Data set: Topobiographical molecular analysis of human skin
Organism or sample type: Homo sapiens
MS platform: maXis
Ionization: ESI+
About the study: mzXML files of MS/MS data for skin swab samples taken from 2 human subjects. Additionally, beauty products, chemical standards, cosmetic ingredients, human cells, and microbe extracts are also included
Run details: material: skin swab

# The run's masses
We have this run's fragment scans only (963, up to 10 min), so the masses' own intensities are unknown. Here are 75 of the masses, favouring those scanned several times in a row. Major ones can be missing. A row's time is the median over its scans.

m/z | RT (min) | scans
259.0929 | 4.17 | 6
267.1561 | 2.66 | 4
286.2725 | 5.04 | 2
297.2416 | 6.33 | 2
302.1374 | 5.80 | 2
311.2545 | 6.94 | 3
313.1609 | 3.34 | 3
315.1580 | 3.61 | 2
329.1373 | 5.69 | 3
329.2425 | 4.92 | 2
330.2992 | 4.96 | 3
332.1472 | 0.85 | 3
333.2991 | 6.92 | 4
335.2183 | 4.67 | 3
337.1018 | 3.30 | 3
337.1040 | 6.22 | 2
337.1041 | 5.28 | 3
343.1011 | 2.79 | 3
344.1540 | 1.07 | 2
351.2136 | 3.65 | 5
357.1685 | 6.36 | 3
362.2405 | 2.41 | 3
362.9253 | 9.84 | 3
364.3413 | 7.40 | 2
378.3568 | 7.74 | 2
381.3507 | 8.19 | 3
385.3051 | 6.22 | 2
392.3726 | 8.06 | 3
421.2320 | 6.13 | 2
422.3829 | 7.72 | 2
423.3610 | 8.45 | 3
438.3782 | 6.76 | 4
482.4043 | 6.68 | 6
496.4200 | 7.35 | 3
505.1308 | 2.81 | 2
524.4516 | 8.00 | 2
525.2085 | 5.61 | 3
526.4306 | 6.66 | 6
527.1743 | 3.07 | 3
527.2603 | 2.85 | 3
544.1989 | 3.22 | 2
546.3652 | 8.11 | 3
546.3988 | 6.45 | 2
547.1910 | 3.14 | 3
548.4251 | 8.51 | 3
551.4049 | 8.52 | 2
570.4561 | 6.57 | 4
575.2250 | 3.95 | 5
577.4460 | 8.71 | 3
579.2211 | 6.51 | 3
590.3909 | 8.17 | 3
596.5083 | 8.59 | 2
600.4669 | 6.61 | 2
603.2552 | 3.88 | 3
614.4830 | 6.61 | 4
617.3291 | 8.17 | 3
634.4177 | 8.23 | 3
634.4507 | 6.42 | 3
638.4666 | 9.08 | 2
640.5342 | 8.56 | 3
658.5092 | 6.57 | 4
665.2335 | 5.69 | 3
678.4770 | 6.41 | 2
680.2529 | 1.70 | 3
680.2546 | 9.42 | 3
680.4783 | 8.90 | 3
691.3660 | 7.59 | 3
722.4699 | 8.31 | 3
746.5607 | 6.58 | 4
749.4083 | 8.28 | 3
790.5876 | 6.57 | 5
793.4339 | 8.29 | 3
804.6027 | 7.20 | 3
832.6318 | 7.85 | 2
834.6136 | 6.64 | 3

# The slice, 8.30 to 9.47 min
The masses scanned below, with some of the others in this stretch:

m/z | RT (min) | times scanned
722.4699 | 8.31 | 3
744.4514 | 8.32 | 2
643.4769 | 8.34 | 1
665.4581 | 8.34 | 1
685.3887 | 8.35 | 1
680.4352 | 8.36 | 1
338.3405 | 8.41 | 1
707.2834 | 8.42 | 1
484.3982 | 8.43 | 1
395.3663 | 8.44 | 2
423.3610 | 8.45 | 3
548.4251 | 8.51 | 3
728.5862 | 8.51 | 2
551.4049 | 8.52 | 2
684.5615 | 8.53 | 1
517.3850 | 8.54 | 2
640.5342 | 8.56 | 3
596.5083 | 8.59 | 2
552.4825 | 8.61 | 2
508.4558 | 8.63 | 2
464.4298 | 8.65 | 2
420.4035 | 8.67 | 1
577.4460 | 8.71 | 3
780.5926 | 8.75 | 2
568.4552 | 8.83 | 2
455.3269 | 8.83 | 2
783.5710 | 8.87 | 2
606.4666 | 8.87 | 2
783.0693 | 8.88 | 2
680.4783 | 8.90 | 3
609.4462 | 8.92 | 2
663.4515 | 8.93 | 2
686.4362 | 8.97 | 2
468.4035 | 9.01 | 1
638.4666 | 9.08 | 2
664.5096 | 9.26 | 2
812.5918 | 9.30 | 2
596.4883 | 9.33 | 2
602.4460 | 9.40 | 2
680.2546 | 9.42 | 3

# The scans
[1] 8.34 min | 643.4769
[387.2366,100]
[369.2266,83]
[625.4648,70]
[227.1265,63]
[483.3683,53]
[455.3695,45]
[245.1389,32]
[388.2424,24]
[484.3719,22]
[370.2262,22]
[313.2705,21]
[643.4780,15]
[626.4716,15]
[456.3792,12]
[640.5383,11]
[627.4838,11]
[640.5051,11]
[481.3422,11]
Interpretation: Tentative composition C36H67O9+.
Peak formulas, by exact mass:
227.1265 C12H19O4+
245.1389 C12H21O5+
313.2705 C19H37O3+
369.2266 C20H33O6+
387.2366 C20H35O7+
455.3695 C27H51O5+ (C9H16O4 lost)
483.3683 C28H51O6+ (C8H16O3 lost)
625.4648 C36H65O8+ (H2O lost)
643.4780 C36H67O9+ precursor

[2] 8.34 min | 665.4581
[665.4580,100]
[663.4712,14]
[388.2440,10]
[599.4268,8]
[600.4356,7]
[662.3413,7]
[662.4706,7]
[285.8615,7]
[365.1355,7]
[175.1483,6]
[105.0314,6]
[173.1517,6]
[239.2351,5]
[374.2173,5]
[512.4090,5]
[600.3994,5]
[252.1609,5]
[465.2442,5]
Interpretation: Ion formula C36H66NaO9+; adduct and structure open. Another ion of the same compound would help confirm this.
Peak formulas, by exact mass:
173.1517 C10H21O2+
175.1483 C13H19+
239.2351 C16H31O+
465.2442 C23H38NaO8+
665.4580 C36H66NaO9+ precursor

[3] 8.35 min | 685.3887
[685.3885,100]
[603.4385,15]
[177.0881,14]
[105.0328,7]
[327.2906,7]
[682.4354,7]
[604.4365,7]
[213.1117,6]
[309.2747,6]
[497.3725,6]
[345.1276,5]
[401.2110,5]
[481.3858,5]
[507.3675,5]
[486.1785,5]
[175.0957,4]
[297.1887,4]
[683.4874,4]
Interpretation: C37H58NaO10+; most likely C37H58O10 as [M+Na]+. No structure assigned. Another ion of the same compound would help confirm this.
Peak formulas, by exact mass:
105.0328 C7H5O+
175.0957 C8H15O4+
213.1117 C11H17O4+
297.1887 C13H29O7+
327.2906 C20H39O3+
685.3885 C37H58NaO10+ precursor

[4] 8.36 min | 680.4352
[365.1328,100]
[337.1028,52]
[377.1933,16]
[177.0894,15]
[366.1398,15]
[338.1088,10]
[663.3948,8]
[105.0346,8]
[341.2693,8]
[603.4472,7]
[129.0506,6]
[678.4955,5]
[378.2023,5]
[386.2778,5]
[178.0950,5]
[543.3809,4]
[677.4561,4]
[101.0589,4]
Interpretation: Elutes with scan 3, and together they fit one molecule, C37H58O10, as [M+Na]+ there and [M+NH4]+ here. The ion is then C37H62NO10+.

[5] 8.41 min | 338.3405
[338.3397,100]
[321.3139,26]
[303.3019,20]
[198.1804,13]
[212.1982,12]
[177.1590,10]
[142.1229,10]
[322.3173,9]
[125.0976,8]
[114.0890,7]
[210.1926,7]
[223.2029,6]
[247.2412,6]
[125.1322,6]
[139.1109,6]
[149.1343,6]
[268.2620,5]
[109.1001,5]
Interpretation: Probably FA 22:1 amide, C22H43NO, as [M+H]+.
Peak formulas, by exact mass:
109.1001 C8H13+
114.0890 C6H12NO+
125.1322 C9H17+
139.1109 C9H15O+ (C13H29N lost)
142.1229 C8H16NO+ (C14H28 lost)
212.1982 C13H26NO+ (C9H18 lost)
223.2029 C15H27O+ (C7H17N lost)
268.2620 C17H34NO+ (C5H10 lost)
303.3019 C22H39+ (H2O + NH3 lost)
321.3139 C22H41O+ (NH3 lost)
338.3397 C22H44NO+ precursor

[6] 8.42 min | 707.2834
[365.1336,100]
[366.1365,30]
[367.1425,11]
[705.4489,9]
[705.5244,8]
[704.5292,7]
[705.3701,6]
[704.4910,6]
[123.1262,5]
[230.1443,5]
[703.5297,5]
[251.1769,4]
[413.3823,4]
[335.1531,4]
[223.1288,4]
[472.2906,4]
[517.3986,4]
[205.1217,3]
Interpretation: Tentatively Di(propylene glycol) dibenzoate, CC(COCC(C)OC(=O)c1ccccc1)OC(=O)c1ccccc1 (C20H22O5, [2M+Na]+). Another ion of the same compound would help confirm this.

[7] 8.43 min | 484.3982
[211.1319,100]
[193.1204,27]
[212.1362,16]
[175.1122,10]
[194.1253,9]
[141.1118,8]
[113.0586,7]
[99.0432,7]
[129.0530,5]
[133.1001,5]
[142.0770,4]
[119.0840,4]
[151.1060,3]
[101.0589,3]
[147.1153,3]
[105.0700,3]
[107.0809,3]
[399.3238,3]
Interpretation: Tentative composition C28H54NO5+.
Peak formulas, by exact mass:
99.0432 C5H7O2+
113.0586 C6H9O2+
119.0840 C9H11+
129.0530 C6H9O3+
133.1001 C10H13+
175.1122 C12H15O+
193.1204 C12H17O2+
211.1319 C12H19O3+

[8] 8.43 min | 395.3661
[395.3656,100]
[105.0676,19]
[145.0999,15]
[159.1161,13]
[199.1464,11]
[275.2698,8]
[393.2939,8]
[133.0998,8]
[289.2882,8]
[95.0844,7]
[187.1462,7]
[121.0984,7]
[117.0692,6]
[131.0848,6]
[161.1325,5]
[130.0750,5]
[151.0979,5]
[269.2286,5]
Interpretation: Tentative composition C29H47+.
Possible structures for C29H46 [M+H]+ (probability):
0.07 CCC(CCC(C)C1CCC2C3C=CC4=CC=CCC4(C)C3CCC12C)C(C)C
0.06 CCC(C=CC(C)C1CCC2C3CC=C4CC=CCC4(C)C3CCC12C)C(C)C
0.05 CCC(C=CC(C)C1CCC2C3CC=C4C=CCCC4(C)C3CCC12C)C(C)C
0.05 CC=C(CCC(C)C1CCC2C3CC=C4C=CCCC4(C)C3CCC12C)C(C)C
0.77 none of these
Peak formulas, by exact mass:
95.0844 C7H11+
105.0676 C8H9+
117.0692 C9H9+
131.0848 C10H11+
133.0998 C10H13+
145.0999 C11H13+
159.1161 C12H15+
161.1325 C12H17+
187.1462 C14H19+
199.1464 C15H19+ (C14H28 lost)
275.2698 C20H35+ (C9H12 lost)
289.2882 C21H37+ (C8H10 lost)
395.3656 C29H47+ precursor

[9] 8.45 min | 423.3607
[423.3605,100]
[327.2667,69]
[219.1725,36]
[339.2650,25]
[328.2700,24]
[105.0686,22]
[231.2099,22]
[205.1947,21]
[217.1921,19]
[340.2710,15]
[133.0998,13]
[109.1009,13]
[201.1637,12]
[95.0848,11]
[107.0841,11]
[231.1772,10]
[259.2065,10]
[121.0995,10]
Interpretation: Ion formula C30H47O+; adduct and structure open.
Peak formulas, by exact mass:
95.0848 C7H11+
105.0686 C8H9+
107.0841 C8H11+
109.1009 C8H13+
121.0995 C9H13+
133.0998 C10H13+
201.1637 C15H21+
205.1947 C15H25+
217.1921 C16H25+
219.1725 C15H23O+
231.2099 C17H27+ (C13H20O lost)
259.2065 C18H27O+ (C12H20 lost)
327.2667 C23H35O+ (C7H12 lost)
339.2650 C24H35O+ (C6H12 lost)
423.3605 C30H47O+ precursor

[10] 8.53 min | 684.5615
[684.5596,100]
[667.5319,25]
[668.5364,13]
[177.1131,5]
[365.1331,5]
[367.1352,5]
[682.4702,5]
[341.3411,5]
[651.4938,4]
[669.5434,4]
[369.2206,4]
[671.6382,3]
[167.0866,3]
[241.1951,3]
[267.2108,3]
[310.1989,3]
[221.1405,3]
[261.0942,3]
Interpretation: Tentative composition C36H78NO10+. This spectrum alone may not be enough to confirm it.

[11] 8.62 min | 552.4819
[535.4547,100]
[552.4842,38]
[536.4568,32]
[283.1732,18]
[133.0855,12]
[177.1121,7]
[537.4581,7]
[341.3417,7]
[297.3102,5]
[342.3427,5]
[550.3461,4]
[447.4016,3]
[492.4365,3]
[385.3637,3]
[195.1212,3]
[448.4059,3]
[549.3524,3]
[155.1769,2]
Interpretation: C30H66NO7+; most likely C30H62O7 as [M+NH4]+. No structure assigned. Likely class: Organooxygen compounds.
Possible structures for C30H62O7 [M+NH4]+ (probability):
0.49 CCCCCCCCCCCCCCCCCCOCCOCCOCCOCCOCCOCCO
0.51 none of these
Peak formulas, by exact mass:
283.1732 C12H27O7+
297.3102 C20H41O+
535.4547 C30H63O7+ (NH3 lost)
552.4842 C30H66NO7+ precursor

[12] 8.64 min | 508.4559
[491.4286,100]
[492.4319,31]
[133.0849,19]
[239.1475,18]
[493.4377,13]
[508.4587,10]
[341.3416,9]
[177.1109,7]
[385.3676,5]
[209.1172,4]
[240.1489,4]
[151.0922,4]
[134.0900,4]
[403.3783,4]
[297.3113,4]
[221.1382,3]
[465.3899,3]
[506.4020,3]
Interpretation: C28H62NO6+; most likely C28H58O6 as [M+NH4]+. No structure assigned.
Possible structures for C28H58O6 [M+NH4]+ (probability):
0.44 2-[2-[2-[2-(2-octadecoxyethoxy)ethoxy]ethoxy]ethoxy]ethanol, CCCCCCCCCCCCCCCCCCOCCOCCOCCOCCOCCO
0.56 none of these
Peak formulas, by exact mass:
239.1475 C10H23O6+
491.4286 C28H59O6+ (NH3 lost)
508.4587 C28H62NO6+ precursor

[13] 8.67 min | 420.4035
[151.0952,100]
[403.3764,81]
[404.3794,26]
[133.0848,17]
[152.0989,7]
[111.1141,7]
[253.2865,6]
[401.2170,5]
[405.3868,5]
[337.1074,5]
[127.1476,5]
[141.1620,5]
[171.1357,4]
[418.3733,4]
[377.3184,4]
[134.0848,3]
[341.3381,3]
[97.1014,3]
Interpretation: C24H54NO4+; most likely C24H50O4 as [M+NH4]+. No structure assigned.
Possible structures for C24H50O4 [M+NH4]+ (probability):
0.50 2-[2-(2-octadecoxyethoxy)ethoxy]ethanol, CCCCCCCCCCCCCCCCCCOCCOCCOCCO
0.03 CC(C)CCCCCCCCCCCCCCCOCCOCCOCCO (in silico)
0.47 none of these
Peak formulas, by exact mass:
127.1476 C9H19+
141.1620 C10H21+
151.0952 C6H15O4+
171.1357 C10H19O2+
403.3764 C24H51O4+ (NH3 lost)

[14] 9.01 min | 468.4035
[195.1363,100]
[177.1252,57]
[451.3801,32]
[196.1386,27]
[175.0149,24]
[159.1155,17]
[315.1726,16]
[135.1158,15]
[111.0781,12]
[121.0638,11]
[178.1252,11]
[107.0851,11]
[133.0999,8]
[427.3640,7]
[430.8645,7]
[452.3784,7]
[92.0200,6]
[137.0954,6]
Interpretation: Tentative composition C28H54NO4+.
Peak formulas, by exact mass:
107.0851 C8H11+
111.0781 C7H11O+
121.0638 C8H9O+
133.0999 C10H13+
135.1158 C10H15+
137.0954 C9H13O+
159.1155 C12H15+
177.1252 C12H17O+
195.1363 C12H19O2+
451.3801 C28H51O4+ (NH3 lost)

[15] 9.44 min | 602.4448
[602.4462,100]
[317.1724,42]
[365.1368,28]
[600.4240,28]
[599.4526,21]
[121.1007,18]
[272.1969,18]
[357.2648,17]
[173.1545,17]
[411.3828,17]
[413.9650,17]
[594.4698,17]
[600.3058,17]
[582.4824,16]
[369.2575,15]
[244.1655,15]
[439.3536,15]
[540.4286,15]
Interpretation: Tentative composition C36H60NO6+.

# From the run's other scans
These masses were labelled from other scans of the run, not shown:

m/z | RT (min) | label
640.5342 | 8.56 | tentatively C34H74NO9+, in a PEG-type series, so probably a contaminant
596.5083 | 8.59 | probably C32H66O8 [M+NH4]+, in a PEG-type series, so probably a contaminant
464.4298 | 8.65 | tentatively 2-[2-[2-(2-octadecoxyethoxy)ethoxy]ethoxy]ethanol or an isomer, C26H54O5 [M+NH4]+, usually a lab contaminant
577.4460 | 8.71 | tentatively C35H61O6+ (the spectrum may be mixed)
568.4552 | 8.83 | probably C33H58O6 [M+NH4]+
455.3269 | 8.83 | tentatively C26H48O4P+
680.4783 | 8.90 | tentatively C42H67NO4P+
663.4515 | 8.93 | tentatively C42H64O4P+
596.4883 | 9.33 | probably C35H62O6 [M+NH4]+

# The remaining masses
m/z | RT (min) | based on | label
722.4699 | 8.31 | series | likely a PEG-type polymer or detergent, in a series 44.026 Da apart in neutral mass
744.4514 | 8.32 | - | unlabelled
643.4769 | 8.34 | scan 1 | tentatively C36H67O9+
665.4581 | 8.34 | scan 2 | probably C36H66NaO9+
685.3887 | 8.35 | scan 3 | probably C37H58O10 [M+Na]+
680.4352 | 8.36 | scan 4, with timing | probably [M+NH4]+ of the molecule that gives 685.3887 (C37H58O10)
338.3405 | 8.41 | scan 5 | likely FA 22:1 amide, C22H43NO [M+H]+, usually a lab contaminant
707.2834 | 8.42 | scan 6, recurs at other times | tentatively Di(propylene glycol) dibenzoate, C20H22O5 [2M+Na]+, usually a lab contaminant (perhaps background, or a peak's tail)
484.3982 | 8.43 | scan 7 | tentatively C28H54NO5+
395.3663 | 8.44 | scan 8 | tentatively C29H47+
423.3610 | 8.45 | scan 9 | C30H47O+
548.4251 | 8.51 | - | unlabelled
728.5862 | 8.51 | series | likely a PEG-type polymer or detergent, in a series 44.026 Da apart in neutral mass
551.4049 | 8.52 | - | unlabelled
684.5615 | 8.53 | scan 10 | tentatively C36H78NO10+, in a PEG-type series, so probably a contaminant
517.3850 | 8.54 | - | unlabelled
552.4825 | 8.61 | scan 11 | probably C30H62O7 [M+NH4]+, in a PEG-type series, so probably a contaminant
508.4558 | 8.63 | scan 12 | probably C28H58O6 [M+NH4]+, in a PEG-type series, so probably a contaminant
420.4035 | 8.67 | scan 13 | probably C24H50O4 [M+NH4]+, in a PEG-type series, so probably a contaminant
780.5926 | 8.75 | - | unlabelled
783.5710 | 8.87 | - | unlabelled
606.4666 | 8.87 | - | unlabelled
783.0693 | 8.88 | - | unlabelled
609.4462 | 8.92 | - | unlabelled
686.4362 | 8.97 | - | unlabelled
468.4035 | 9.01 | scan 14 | tentatively C28H54NO4+
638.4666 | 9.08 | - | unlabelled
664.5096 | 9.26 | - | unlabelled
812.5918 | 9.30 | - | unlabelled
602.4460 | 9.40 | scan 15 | tentatively C36H60NO6+
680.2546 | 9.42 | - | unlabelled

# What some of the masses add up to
- At 8.35 min, 2 masses probably come from one molecule, C37H58O10: 685.3887 [M+Na]+ and 680.4352 [M+NH4]+.